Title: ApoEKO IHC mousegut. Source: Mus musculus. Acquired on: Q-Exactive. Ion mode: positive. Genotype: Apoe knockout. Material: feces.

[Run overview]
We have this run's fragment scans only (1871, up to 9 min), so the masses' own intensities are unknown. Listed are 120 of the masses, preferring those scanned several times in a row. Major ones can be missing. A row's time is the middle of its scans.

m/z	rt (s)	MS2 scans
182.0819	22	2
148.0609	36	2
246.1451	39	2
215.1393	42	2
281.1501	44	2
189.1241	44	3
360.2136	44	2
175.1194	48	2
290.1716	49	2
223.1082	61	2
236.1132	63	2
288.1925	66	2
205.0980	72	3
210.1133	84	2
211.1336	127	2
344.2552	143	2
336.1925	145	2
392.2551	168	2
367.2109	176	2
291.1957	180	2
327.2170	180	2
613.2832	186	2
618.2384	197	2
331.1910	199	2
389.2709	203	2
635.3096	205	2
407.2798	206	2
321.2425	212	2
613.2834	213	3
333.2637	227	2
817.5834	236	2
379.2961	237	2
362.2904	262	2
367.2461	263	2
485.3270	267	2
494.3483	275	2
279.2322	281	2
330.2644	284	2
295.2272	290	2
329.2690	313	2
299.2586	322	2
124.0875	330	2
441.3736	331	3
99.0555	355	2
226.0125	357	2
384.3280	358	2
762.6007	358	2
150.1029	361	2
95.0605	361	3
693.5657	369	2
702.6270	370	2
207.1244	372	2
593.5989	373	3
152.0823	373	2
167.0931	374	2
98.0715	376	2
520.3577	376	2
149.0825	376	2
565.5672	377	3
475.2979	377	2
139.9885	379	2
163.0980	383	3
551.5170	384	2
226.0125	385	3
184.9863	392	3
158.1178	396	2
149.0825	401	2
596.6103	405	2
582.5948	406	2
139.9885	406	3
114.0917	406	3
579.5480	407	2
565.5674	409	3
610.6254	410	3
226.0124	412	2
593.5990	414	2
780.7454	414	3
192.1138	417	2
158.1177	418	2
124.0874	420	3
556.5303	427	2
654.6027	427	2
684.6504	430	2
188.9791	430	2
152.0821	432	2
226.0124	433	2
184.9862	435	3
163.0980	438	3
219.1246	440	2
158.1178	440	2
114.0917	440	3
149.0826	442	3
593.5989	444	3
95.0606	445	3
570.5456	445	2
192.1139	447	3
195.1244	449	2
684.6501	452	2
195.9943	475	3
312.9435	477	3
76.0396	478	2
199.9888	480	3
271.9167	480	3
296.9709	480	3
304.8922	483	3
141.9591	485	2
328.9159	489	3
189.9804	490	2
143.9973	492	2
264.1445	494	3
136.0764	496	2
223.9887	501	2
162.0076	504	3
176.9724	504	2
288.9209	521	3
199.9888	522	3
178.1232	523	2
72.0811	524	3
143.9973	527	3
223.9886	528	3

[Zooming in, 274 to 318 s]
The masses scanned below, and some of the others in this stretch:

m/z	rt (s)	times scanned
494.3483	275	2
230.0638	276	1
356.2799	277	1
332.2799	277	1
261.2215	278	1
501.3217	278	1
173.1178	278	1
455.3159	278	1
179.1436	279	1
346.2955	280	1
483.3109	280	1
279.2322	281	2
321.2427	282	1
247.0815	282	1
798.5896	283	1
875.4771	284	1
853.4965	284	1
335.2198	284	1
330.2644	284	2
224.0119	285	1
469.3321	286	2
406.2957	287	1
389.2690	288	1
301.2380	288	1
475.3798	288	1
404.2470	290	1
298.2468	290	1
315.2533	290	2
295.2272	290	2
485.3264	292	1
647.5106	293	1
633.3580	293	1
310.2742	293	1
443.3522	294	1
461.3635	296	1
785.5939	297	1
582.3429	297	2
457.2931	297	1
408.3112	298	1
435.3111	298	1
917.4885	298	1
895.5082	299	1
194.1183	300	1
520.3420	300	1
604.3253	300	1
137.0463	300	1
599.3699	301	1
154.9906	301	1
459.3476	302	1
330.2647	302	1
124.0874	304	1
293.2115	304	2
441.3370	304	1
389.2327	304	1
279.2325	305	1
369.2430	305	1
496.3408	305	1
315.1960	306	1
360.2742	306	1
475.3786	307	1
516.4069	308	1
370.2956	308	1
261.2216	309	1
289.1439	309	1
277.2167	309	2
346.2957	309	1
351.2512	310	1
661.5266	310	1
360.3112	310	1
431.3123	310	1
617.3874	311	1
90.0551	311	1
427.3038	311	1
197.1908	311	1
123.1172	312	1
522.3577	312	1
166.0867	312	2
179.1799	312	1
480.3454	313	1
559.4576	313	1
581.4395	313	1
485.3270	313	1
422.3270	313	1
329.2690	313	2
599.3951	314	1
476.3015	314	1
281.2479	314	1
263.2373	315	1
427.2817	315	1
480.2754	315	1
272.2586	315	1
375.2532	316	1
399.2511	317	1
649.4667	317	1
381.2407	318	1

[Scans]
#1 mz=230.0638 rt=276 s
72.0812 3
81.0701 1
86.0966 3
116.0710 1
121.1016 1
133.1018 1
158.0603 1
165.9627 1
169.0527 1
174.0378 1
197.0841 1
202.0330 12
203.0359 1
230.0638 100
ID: Ion C13H12NOS+, likely [M+H]+ of C13H11NOS; structure open.
Chance of each structure for C13H11NOS [M+H]+:
- 0.20 CCN1C(=O)c2cccc3c(S)ccc1c23 (in silico)
- 0.80 none of these
Assigned peaks:
- m/z 230.0638 C13H12NOS+ (precursor)
- m/z 202.0330 C11H8NOS+ (C2H4 lost)
- m/z 174.0378 C10H8NS+ (C3H4O lost)
- m/z 158.0603 C10H8NO+ (C3H4S lost)

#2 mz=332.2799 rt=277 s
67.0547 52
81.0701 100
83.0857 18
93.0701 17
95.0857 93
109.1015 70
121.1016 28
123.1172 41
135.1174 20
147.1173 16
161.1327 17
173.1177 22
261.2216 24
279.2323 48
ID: Ion C18H38NO4+, likely [M+NH4]+ of C18H34O4; structure open.
Assigned peaks:
- m/z 279.2323 C18H31O2+ (2 H2O + NH3 lost)
- m/z 261.2216 C18H29O+
- m/z 173.1177 C9H17O3+
- m/z 161.1327 C12H17+
- m/z 147.1173 C11H15+
- m/z 135.1174 C10H15+
- m/z 123.1172 C9H15+
- m/z 121.1016 C9H13+
- m/z 109.1015 C8H13+
- m/z 95.0857 C7H11+
- m/z 93.0701 C7H9+
- m/z 83.0857 C6H11+
- m/z 81.0701 C6H9+
- m/z 67.0547 C5H7+

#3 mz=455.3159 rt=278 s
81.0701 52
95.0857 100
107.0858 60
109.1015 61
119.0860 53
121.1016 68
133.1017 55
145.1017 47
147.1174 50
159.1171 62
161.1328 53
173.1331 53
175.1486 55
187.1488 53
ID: The ion is C29H43O4+.
Assigned peaks:
- m/z 187.1488 C14H19+
- m/z 175.1486 C13H19+
- m/z 173.1331 C13H17+
- m/z 161.1328 C12H17+
- m/z 159.1171 C12H15+
- m/z 147.1174 C11H15+
- m/z 145.1017 C11H13+
- m/z 133.1017 C10H13+
- m/z 121.1016 C9H13+
- m/z 119.0860 C9H11+
- m/z 109.1015 C8H13+
- m/z 107.0858 C8H11+
- m/z 95.0857 C7H11+
- m/z 81.0701 C6H9+

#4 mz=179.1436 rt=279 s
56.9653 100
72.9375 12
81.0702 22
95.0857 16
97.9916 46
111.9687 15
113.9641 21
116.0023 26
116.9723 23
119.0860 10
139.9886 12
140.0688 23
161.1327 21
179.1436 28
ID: The ion is C12H19O+. Much of the strong signal is not assigned to this ion.

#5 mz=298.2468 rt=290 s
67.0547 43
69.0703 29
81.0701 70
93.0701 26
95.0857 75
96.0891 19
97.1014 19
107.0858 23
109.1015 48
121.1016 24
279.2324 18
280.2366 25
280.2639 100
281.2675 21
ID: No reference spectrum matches. No confident formula. Losses from the precursor: H2O to 280.2366. Fragments with one fitting formula: 97.1014 C7H13+, 95.0857 C7H11+, 93.0701 C7H9+, 81.0701 C6H9+, 69.0703 C5H9+, 67.0547 C5H7+.

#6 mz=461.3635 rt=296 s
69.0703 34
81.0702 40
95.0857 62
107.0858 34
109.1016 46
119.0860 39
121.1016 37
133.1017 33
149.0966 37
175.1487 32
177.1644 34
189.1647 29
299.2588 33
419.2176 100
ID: Ion C29H49O4+, likely [M+H]+ of C29H48O4; structure open.
Assigned peaks:
- m/z 299.2588 C18H35O3+
- m/z 189.1647 C14H21+
- m/z 177.1644 C13H21+
- m/z 175.1487 C13H19+
- m/z 149.0966 C10H13O+
- m/z 133.1017 C10H13+
- m/z 121.1016 C9H13+
- m/z 119.0860 C9H11+
- m/z 109.1016 C8H13+
- m/z 107.0858 C8H11+
- m/z 95.0857 C7H11+
- m/z 81.0702 C6H9+
- m/z 69.0703 C5H9+

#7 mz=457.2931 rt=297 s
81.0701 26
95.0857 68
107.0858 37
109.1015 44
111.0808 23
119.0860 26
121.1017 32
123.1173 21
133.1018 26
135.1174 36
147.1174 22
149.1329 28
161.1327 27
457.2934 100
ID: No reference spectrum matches. Candidate ion formulas, none certain: C21H46O8P+, score 0.11. Fragments with one fitting formula: 161.1327 C12H17+, 149.1329 C11H17+, 147.1174 C11H15+, 135.1174 C10H15+, 133.1018 C10H13+, 123.1173 C9H15+, 121.1017 C9H13+, 119.0860 C9H11+, 111.0808 C7H11O+, 109.1015 C8H13+, 107.0858 C8H11+, 95.0857 C7H11+, 81.0701 C6H9+.

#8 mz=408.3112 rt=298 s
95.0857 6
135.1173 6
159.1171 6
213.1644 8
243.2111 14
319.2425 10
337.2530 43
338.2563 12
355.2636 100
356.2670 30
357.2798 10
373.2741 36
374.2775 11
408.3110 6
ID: Tentatively 7alpha-hydroxy-3-oxo-5beta-cholan-24-oate, CC(CCC(=O)O)C1CCC2C3C(O)CC4CC(=O)CCC4(C)C3CCC12C or a related isomer (C24H38O4, [M+NH4]+). Class: Steroids and steroid derivatives.
Assigned peaks:
- m/z 408.3110 C24H42NO4+ (precursor)
- m/z 373.2741 C24H37O3+ (H2O + NH3 lost)
- m/z 355.2636 C24H35O2+ (2 H2O + NH3 lost)
- m/z 337.2530 C24H33O+
- m/z 319.2425 C24H31+
- m/z 243.2111 C18H27+
- m/z 213.1644 C16H21+
- m/z 159.1171 C12H15+
- m/z 135.1173 C10H15+
- m/z 95.0857 C7H11+

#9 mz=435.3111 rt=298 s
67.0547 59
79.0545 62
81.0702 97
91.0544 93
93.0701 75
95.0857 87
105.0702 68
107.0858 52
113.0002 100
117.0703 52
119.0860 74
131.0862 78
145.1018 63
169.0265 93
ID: Ion C26H43O5+, likely [M+H]+ of C26H42O5; structure open.
Assigned peaks:
- m/z 145.1018 C11H13+
- m/z 131.0862 C10H11+
- m/z 119.0860 C9H11+
- m/z 117.0703 C9H9+
- m/z 107.0858 C8H11+
- m/z 105.0702 C8H9+
- m/z 95.0857 C7H11+
- m/z 93.0701 C7H9+
- m/z 91.0544 C7H7+
- m/z 81.0702 C6H9+
- m/z 79.0545 C6H7+
- m/z 67.0547 C5H7+

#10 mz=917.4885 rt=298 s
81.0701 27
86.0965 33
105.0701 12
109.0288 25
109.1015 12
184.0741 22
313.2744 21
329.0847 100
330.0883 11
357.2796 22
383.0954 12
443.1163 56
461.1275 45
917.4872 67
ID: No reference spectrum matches. No confident formula. Fragments with one fitting formula: 109.1015 C8H13+, 109.0288 C6H5O2+, 105.0701 C8H9+, 86.0965 C5H12N+, 81.0701 C6H9+.

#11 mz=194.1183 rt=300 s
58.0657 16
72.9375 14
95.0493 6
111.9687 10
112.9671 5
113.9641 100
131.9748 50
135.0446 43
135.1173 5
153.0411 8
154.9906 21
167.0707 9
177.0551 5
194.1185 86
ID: Best ion formula, uncertain: C11H16NO2+. Much of the strong signal is not assigned to this ion.

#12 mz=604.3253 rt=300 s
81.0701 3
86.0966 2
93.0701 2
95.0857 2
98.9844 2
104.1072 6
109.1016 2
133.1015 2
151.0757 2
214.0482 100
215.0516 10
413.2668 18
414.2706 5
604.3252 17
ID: Ion C34H47NNaO7+, likely [M+Na]+ of C34H47NO7; structure open. Class: Steroids and steroid derivatives. Another ion of the same compound would help confirm this.
Assigned peaks:
- m/z 604.3252 C34H47NNaO7+ (precursor)
- m/z 413.2668 C24H38NaO4+
- m/z 214.0482 C10H9NNaO3+
- m/z 104.1072 C5H14NO+

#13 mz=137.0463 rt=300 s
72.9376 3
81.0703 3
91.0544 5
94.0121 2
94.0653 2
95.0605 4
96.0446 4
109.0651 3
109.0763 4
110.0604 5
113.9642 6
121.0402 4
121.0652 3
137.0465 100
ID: Best ion formula, uncertain: C5H5N4O+. A better scan would help confirm this.

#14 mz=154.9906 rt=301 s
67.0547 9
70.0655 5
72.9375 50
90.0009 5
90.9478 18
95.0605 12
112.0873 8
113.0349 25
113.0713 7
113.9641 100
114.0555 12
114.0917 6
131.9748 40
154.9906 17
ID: Reads as iron adduct ion (FeC4H7N2O+).

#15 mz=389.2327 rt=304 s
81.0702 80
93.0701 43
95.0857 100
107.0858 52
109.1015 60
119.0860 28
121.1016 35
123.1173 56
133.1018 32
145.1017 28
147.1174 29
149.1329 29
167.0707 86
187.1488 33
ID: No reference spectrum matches. No confident formula. Fragments with one fitting formula: 149.1329 C11H17+, 147.1174 C11H15+, 145.1017 C11H13+, 133.1018 C10H13+, 123.1173 C9H15+, 121.1016 C9H13+, 119.0860 C9H11+, 109.1015 C8H13+, 107.0858 C8H11+, 95.0857 C7H11+, 93.0701 C7H9+, 81.0702 C6H9+.

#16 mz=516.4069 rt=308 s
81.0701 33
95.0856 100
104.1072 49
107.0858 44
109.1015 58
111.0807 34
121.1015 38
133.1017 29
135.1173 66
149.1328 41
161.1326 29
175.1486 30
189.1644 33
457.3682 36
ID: The ion is C32H54NO4+. Another ion of the same compound would help confirm this.
Assigned peaks:
- m/z 457.3682 C30H49O3+ (C2H5NO lost)
- m/z 189.1644 C14H21+
- m/z 175.1486 C13H19+
- m/z 161.1326 C12H17+
- m/z 149.1328 C11H17+
- m/z 135.1173 C10H15+
- m/z 133.1017 C10H13+
- m/z 121.1015 C9H13+
- m/z 111.0807 C7H11O+
- m/z 109.1015 C8H13+
- m/z 107.0858 C8H11+
- m/z 104.1072 C5H14NO+
- m/z 95.0856 C7H11+
- m/z 81.0701 C6H9+

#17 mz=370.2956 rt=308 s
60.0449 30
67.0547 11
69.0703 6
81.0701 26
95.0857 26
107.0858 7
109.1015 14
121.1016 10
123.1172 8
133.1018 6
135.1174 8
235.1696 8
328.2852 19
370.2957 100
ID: Best ion formula, uncertain: C21H40NO4+.
Assigned peaks:
- m/z 370.2957 C21H40NO4+ (precursor)
- m/z 328.2852 C19H38NO3+ (C2H2O lost)
- m/z 135.1174 C10H15+
- m/z 133.1018 C10H13+
- m/z 123.1172 C9H15+
- m/z 121.1016 C9H13+
- m/z 109.1015 C8H13+
- m/z 107.0858 C8H11+
- m/z 95.0857 C7H11+
- m/z 81.0701 C6H9+
- m/z 69.0703 C5H9+
- m/z 67.0547 C5H7+
- m/z 60.0449 C2H6NO+

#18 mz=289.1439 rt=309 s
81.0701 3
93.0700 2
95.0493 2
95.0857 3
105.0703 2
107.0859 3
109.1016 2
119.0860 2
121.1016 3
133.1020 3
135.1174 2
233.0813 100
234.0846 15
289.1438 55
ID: Ion C17H21O4+, likely [M+H]+ of C17H20O4; structure open.
Assigned peaks:
- m/z 289.1438 C17H21O4+ (precursor)
- m/z 233.0813 C13H13O4+ (C4H8 lost)

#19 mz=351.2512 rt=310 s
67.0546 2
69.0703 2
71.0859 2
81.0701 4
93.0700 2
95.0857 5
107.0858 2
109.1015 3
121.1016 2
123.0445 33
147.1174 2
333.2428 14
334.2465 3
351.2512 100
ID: Ion C19H36NaO4+, likely [M+Na]+ of C19H36O4; structure open. Another ion of the same compound would help confirm this.
Assigned peaks:
- m/z 351.2512 C19H36NaO4+ (precursor)
- m/z 147.1174 C11H15+
- m/z 123.0445 C7H7O2+
- m/z 121.1016 C9H13+
- m/z 109.1015 C8H13+
- m/z 107.0858 C8H11+
- m/z 95.0857 C7H11+
- m/z 93.0700 C7H9+
- m/z 81.0701 C6H9+
- m/z 71.0859 C5H11+
- m/z 69.0703 C5H9+
- m/z 67.0546 C5H7+

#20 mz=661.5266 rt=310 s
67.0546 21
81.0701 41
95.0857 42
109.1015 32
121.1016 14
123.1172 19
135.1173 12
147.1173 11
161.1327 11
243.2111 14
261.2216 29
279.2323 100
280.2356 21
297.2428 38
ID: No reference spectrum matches. Candidate ion formulas, none certain: C37H73O9+, score 0.87. If right, neutral C37H72O9, [M+H]+. Assuming C37H73O9+: assigned ions: 297.2428 C18H33O3+, 279.2323 C18H31O2+, 261.2216 C18H29O+, 243.2111 C18H27+, 161.1327 C12H17+, 147.1173 C11H15+, 135.1173 C10H15+, 123.1172 C9H15+, 121.1016 C9H13+, 109.1015 C8H13+, 95.0857 C7H11+, 81.0701 C6H9+, 67.0546 C5H7+.

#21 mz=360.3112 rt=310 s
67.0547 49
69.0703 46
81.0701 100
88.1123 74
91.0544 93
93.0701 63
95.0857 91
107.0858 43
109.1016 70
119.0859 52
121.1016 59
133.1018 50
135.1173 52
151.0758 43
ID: Best ion formula, uncertain: C20H42NO4+.
Assigned peaks:
- m/z 151.0758 C9H11O2+
- m/z 135.1173 C10H15+
- m/z 133.1018 C10H13+
- m/z 121.1016 C9H13+
- m/z 119.0859 C9H11+
- m/z 109.1016 C8H13+
- m/z 107.0858 C8H11+
- m/z 95.0857 C7H11+
- m/z 93.0701 C7H9+
- m/z 91.0544 C7H7+
- m/z 81.0701 C6H9+
- m/z 69.0703 C5H9+
- m/z 67.0547 C5H7+

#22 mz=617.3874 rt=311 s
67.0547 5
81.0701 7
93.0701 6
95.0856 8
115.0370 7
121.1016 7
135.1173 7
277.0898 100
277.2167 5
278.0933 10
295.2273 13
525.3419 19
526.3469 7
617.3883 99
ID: Best ion formula, uncertain: C30H58NaO11+.
Assigned peaks:
- m/z 617.3883 C30H58NaO11+ (precursor)
- m/z 295.2273 C18H31O3+
- m/z 277.2167 C18H29O2+
- m/z 277.0898 C9H18NaO8+
- m/z 135.1173 C10H15+
- m/z 121.1016 C9H13+
- m/z 115.0370 C3H8NaO3+
- m/z 95.0856 C7H11+
- m/z 93.0701 C7H9+
- m/z 81.0701 C6H9+
- m/z 67.0547 C5H7+

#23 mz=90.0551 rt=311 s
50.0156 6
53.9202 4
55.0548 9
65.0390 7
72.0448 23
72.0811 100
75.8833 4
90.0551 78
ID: Ion C3H8NO2+, likely [M+H]+ of C3H7NO2; structure open.

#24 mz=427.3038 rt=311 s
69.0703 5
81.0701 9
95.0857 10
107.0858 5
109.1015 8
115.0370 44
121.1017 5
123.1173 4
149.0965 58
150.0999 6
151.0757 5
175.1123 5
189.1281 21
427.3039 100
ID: Best ion formula, uncertain: C22H44NaO6+.
Assigned peaks:
- m/z 427.3039 C22H44NaO6+ (precursor)
- m/z 189.1281 C13H17O+
- m/z 175.1123 C12H15O+
- m/z 151.0757 C9H11O2+
- m/z 149.0965 C10H13O+
- m/z 123.1173 C9H15+
- m/z 121.1017 C9H13+
- m/z 115.0370 C3H8NaO3+
- m/z 109.1015 C8H13+
- m/z 107.0858 C8H11+
- m/z 95.0857 C7H11+
- m/z 81.0701 C6H9+
- m/z 69.0703 C5H9+

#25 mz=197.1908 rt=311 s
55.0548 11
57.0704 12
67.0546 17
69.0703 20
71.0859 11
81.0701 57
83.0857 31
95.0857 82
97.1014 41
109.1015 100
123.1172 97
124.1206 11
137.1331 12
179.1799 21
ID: The ion is C13H25O+.
Assigned peaks:
- m/z 179.1799 C13H23+ (H2O lost)
- m/z 137.1331 C10H17+ (C3H8O lost)
- m/z 123.1172 C9H15+ (C4H10O lost)
- m/z 109.1015 C8H13+ (C5H12O lost)
- m/z 97.1014 C7H13+
- m/z 95.0857 C7H11+
- m/z 83.0857 C6H11+
- m/z 81.0701 C6H9+
- m/z 71.0859 C5H11+
- m/z 69.0703 C5H9+
- m/z 67.0546 C5H7+
- m/z 57.0704 C4H9+
- m/z 55.0548 C4H7+

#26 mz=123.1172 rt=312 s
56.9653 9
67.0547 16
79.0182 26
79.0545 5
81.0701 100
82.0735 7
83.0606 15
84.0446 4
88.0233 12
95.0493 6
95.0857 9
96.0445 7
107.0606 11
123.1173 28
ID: The ion is C9H15+.
Assigned peaks:
- m/z 123.1173 C9H15+ (precursor)
- m/z 95.0857 C7H11+ (C2H4 lost)
- m/z 81.0701 C6H9+ (C3H6 lost)
- m/z 79.0545 C6H7+ (C3H8 lost)
- m/z 67.0547 C5H7+ (C4H8 lost)

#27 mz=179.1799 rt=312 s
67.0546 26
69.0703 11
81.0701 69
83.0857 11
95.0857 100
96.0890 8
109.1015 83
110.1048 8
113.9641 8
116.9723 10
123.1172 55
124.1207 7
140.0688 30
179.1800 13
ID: The ion is C13H23+.
Assigned peaks:
- m/z 179.1800 C13H23+ (precursor)
- m/z 123.1172 C9H15+ (C4H8 lost)
- m/z 109.1015 C8H13+ (C5H10 lost)
- m/z 95.0857 C7H11+ (C6H12 lost)
- m/z 83.0857 C6H11+ (C7H12 lost)
- m/z 81.0701 C6H9+ (C7H14 lost)
- m/z 69.0703 C5H9+
- m/z 67.0546 C5H7+

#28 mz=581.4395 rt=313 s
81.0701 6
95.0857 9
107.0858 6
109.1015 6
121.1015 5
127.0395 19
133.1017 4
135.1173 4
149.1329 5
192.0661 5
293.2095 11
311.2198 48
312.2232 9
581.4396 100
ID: Ion C32H62NaO7+, likely [M+Na]+ of C32H62O7; structure open.
Assigned peaks:
- m/z 581.4396 C32H62NaO7+ (precursor)
- m/z 311.2198 C16H32NaO4+
- m/z 293.2095 C16H30NaO3+
- m/z 149.1329 C11H17+
- m/z 135.1173 C10H15+
- m/z 133.1017 C10H13+
- m/z 127.0395 C6H7O3+
- m/z 121.1015 C9H13+
- m/z 109.1015 C8H13+
- m/z 107.0858 C8H11+
- m/z 95.0857 C7H11+
- m/z 81.0701 C6H9+

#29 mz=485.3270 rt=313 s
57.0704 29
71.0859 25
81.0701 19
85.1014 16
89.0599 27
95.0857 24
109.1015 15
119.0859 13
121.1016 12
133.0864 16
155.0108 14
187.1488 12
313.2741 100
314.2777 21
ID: The ion is C30H45O5+.
Assigned peaks:
- m/z 313.2741 C19H37O3+
- m/z 187.1488 C14H19+
- m/z 121.1016 C9H13+
- m/z 119.0859 C9H11+
- m/z 109.1015 C8H13+
- m/z 95.0857 C7H11+
- m/z 85.1014 C6H13+
- m/z 81.0701 C6H9+
- m/z 71.0859 C5H11+
- m/z 57.0704 C4H9+

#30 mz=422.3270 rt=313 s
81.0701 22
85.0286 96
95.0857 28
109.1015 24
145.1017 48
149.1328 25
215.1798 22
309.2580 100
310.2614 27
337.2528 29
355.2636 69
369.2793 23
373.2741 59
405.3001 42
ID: The ion is C25H44NO4+. Class: Steroids and steroid derivatives.
Assigned peaks:
- m/z 405.3001 C25H41O4+ (NH3 lost)
- m/z 373.2741 C24H37O3+
- m/z 369.2793 C25H37O2+ (2 H2O + NH3 lost)
- m/z 355.2636 C24H35O2+
- m/z 337.2528 C24H33O+
- m/z 309.2580 C23H33+
- m/z 215.1798 C16H23+
- m/z 149.1328 C11H17+
- m/z 145.1017 C11H13+
- m/z 109.1015 C8H13+
- m/z 95.0857 C7H11+
- m/z 85.0286 C4H5O2+
- m/z 81.0701 C6H9+

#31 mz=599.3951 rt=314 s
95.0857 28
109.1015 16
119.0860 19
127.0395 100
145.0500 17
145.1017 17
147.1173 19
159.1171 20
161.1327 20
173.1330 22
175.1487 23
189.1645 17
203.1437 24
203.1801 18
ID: Ion C36H55O7+, likely [M+H]+ of C36H54O7; structure open.
Assigned peaks:
- m/z 203.1801 C15H23+
- m/z 203.1437 C14H19O+
- m/z 189.1645 C14H21+
- m/z 175.1487 C13H19+
- m/z 173.1330 C13H17+
- m/z 161.1327 C12H17+
- m/z 159.1171 C12H15+
- m/z 147.1173 C11H15+
- m/z 145.1017 C11H13+
- m/z 145.0500 C6H9O4+
- m/z 127.0395 C6H7O3+
- m/z 119.0860 C9H11+
- m/z 109.1015 C8H13+
- m/z 95.0857 C7H11+

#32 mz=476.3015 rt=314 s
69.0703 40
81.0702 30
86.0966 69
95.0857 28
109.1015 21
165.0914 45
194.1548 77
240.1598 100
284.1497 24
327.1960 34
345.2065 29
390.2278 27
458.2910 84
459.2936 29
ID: The ion is C27H42NO6+.
Assigned peaks:
- m/z 458.2910 C27H40NO5+ (H2O lost)
- m/z 390.2278 C22H32NO5+ (C5H10O lost)
- m/z 345.2065 C21H29O4+
- m/z 327.1960 C21H27O3+
- m/z 284.1497 C14H22NO5+
- m/z 240.1598 C13H22NO3+
- m/z 194.1548 C12H20NO+
- m/z 165.0914 C10H13O2+
- m/z 109.1015 C8H13+
- m/z 95.0857 C7H11+
- m/z 86.0966 C5H12N+
- m/z 81.0702 C6H9+
- m/z 69.0703 C5H9+

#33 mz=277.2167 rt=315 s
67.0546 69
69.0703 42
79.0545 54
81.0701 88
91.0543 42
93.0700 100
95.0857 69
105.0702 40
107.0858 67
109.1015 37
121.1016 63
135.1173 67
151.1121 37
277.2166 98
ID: The ion is C18H29O2+.
Assigned peaks:
- m/z 277.2166 C18H29O2+ (precursor)
- m/z 151.1121 C10H15O+
- m/z 135.1173 C10H15+
- m/z 121.1016 C9H13+
- m/z 109.1015 C8H13+
- m/z 107.0858 C8H11+
- m/z 105.0702 C8H9+
- m/z 95.0857 C7H11+
- m/z 93.0700 C7H9+
- m/z 91.0543 C7H7+
- m/z 81.0701 C6H9+
- m/z 79.0545 C6H7+
- m/z 69.0703 C5H9+
- m/z 67.0546 C5H7+

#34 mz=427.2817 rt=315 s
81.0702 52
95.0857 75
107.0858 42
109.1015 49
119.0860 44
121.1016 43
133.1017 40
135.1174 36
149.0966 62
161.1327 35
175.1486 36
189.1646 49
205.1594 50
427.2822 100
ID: Likely methyl (3alpha)-3-hydroxy-12-oxocholan-24-oate, COC(=O)CCC(C)C1CCC2C3CCC4CC(O)CCC4(C)C3CC(=O)C12C or a close isomer (C25H40O4, [M+Na]+). Class: Steroids and steroid derivatives. Another ion of the same compound would help confirm this.
Assigned peaks:
- m/z 427.2822 C25H40NaO4+ (precursor)
- m/z 205.1594 C14H21O+
- m/z 189.1646 C14H21+
- m/z 175.1486 C13H19+
- m/z 161.1327 C12H17+
- m/z 149.0966 C10H13O+
- m/z 135.1174 C10H15+
- m/z 133.1017 C10H13+
- m/z 121.1016 C9H13+
- m/z 119.0860 C9H11+
- m/z 109.1015 C8H13+
- m/z 107.0858 C8H11+
- m/z 95.0857 C7H11+
- m/z 81.0702 C6H9+

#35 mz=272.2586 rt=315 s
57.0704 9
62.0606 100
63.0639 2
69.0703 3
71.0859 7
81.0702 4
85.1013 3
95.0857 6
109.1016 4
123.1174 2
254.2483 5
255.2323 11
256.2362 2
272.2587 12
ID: N-acylethanolamine; NAE 14:0; C16H33NO2; [M+H]+.
Assigned peaks:
- m/z 272.2587 C16H34NO2+ (precursor)
- m/z 255.2323 C16H31O2+ (NH3 lost)
- m/z 254.2483 C16H32NO+ (H2O lost)
- m/z 95.0857 C7H11+
- m/z 81.0702 C6H9+
- m/z 71.0859 C5H11+
- m/z 62.0606 C2H8NO+
- m/z 57.0704 C4H9+

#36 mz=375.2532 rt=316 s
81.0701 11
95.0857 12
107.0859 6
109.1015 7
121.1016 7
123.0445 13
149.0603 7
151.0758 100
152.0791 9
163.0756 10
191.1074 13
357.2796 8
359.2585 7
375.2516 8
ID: Best ion formula, uncertain: C23H35O4+.
Assigned peaks:
- m/z 375.2516 C23H35O4+ (precursor)
- m/z 191.1074 C12H15O2+
- m/z 163.0756 C10H11O2+
- m/z 151.0758 C9H11O2+
- m/z 149.0603 C9H9O2+
- m/z 123.0445 C7H7O2+
- m/z 121.1016 C9H13+
- m/z 109.1015 C8H13+
- m/z 107.0859 C8H11+
- m/z 95.0857 C7H11+
- m/z 81.0701 C6H9+

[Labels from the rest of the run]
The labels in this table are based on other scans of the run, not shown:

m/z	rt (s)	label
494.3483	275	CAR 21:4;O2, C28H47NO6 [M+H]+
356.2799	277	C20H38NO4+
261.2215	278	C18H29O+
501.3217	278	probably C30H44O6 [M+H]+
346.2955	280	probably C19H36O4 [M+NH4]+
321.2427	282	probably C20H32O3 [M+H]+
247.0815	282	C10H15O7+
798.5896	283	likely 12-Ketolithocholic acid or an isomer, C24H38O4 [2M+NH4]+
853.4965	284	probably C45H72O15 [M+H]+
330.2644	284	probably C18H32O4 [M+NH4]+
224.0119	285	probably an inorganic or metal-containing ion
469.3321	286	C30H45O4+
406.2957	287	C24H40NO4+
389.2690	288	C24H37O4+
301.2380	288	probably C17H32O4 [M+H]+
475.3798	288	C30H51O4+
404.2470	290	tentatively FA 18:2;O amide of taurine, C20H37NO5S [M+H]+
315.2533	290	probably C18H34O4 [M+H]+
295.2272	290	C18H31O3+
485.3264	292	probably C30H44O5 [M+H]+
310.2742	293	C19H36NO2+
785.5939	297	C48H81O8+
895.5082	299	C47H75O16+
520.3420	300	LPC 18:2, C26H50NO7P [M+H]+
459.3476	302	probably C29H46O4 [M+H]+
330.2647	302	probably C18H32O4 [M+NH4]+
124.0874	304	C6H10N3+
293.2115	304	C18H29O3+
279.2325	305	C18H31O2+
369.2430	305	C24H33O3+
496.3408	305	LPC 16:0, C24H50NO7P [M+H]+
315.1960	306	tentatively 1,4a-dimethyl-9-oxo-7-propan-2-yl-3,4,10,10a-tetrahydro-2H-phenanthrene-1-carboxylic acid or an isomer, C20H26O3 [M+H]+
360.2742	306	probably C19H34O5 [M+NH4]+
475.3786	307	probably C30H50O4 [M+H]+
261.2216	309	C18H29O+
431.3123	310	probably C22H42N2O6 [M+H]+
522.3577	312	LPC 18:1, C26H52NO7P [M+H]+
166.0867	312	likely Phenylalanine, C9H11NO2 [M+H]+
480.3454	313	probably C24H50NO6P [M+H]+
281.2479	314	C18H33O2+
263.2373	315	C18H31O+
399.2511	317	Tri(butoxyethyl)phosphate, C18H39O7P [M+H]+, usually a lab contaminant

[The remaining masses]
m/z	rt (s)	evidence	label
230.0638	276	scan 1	probably C13H11NOS [M+H]+
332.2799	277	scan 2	probably C18H34O4 [M+NH4]+
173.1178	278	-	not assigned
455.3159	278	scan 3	C29H43O4+
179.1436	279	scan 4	probably C12H19O+ (the spectrum may be mixed)
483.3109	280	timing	probably [M+H-H2O]+ of the molecule that gives 501.3217 (C30H44O6)
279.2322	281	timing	probably [M+H-2H2O]+ of the molecule that gives 332.2799 (C18H34O4)
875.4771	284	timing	probably [M+Na]+ of the molecule that gives 853.4965 (C45H72O15)
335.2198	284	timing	probably [M+Na]+ of the molecule that gives 330.2644 (C18H32O4)
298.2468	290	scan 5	not assigned
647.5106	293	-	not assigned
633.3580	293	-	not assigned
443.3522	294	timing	probably [M+H-H2O]+ of the molecule that gives 461.3635 (C29H48O4)
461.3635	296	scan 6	probably C29H48O4 [M+H]+
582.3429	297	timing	probably [M+H]+ of the molecule that gives 604.3253 (C34H47NO7)
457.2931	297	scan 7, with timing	probably [M+Na]+ of the molecule that gives 435.3111 (C26H42O5)
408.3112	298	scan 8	tentatively 7alpha-hydroxy-3-oxo-5beta-cholan-24-oate or an isomer, C24H38O4 [M+NH4]+
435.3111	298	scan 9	probably C26H42O5 [M+H]+
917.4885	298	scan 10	not assigned
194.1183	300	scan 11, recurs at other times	tentatively C11H16NO2+ (the spectrum may be mixed) (perhaps background, or a peak's tail)
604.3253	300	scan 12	probably C34H47NO7 [M+Na]+
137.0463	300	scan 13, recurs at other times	tentatively C5H5N4O+ (perhaps background, or a peak's tail)
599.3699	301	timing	probably [M+NH4]+ of the molecule that gives 604.3253 (C34H47NO7)
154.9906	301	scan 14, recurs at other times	probably an iron adduct ion (perhaps background, or a peak's tail)
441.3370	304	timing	probably [M+H-H2O]+ of the molecule that gives 459.3476 (C29H46O4)
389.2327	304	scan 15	not assigned
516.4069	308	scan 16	probably C32H54NO4+
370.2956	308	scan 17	tentatively C21H40NO4+
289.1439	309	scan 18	probably C17H20O4 [M+H]+
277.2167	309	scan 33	C18H29O2+
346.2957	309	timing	probably [M+NH4]+ of the molecule that gives 351.2512 (C19H36O4)
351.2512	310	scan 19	probably C19H36O4 [M+Na]+
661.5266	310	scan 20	not assigned
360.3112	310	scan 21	tentatively C20H42NO4+
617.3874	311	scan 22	tentatively C30H58NaO11+
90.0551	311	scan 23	probably C3H7NO2 [M+H]+
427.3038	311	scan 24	tentatively C22H44NaO6+
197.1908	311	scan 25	C13H25O+
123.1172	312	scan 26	C9H15+
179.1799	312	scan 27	C13H23+
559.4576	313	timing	probably [M+H]+ of the molecule that gives 581.4395 (C32H62O7)
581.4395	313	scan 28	probably C32H62O7 [M+Na]+
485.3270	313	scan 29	C30H45O5+
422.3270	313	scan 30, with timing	probably [M+NH4]+ of the molecule that gives 427.2817 (C25H40O4)
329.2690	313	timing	probably [M+H]+ of the molecule that gives 351.2512 (C19H36O4)
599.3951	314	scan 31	probably C36H54O7 [M+H]+
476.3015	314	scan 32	C27H42NO6+
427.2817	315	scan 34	likely methyl (3alpha)-3-hydroxy-12-oxocholan-24-oate or an isomer, C25H40O4 [M+Na]+
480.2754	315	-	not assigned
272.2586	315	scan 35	NAE 14:0, C16H33NO2 [M+H]+
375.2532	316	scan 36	tentatively C23H35O4+
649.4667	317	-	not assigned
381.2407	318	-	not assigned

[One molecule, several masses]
- At 277 s, 2 masses probably come from one molecule, C18H34O4: 332.2799 [M+NH4]+ and 279.2322 [M+H-2H2O]+.
- At 278 s, 2 masses probably come from one molecule, C30H44O6: 501.3217 [M+H]+ and 483.3109 [M+H-H2O]+.
- At 284 s, 2 masses probably come from one molecule, C45H72O15: 853.4965 [M+H]+ and 875.4771 [M+Na]+.
- At 284 s, 2 masses probably come from one molecule, C18H32O4: 330.2644 [M+NH4]+ and 335.2198 [M+Na]+.
- At 296 s, 2 masses probably come from one molecule, C29H48O4: 461.3635 [M+H]+ and 443.3522 [M+H-H2O]+.
- At 298 s, 2 masses probably come from one molecule, C26H42O5: 435.3111 [M+H]+ and 457.2931 [M+Na]+.
- At 300 s, 3 masses probably come from one molecule, C34H47NO7: 604.3253 [M+Na]+, 582.3429 [M+H]+ and 599.3699 [M+NH4]+.
- At 302 s, 2 masses probably come from one molecule, C29H46O4: 459.3476 [M+H]+ and 441.3370 [M+H-H2O]+.
- At 310 s, 3 masses probably come from one molecule, C19H36O4: 351.2512 [M+Na]+, 329.2690 [M+H]+ and 346.2957 [M+NH4]+.
- At 313 s, 2 masses probably come from one molecule, C32H62O7: 581.4395 [M+Na]+ and 559.4576 [M+H]+.
- At 315 s, 2 masses probably come from one molecule, likely methyl (3alpha)-3-hydroxy-12-oxocholan-24-oate or an isomer (C25H40O4): 427.2817 [M+Na]+ and 422.3270 [M+NH4]+.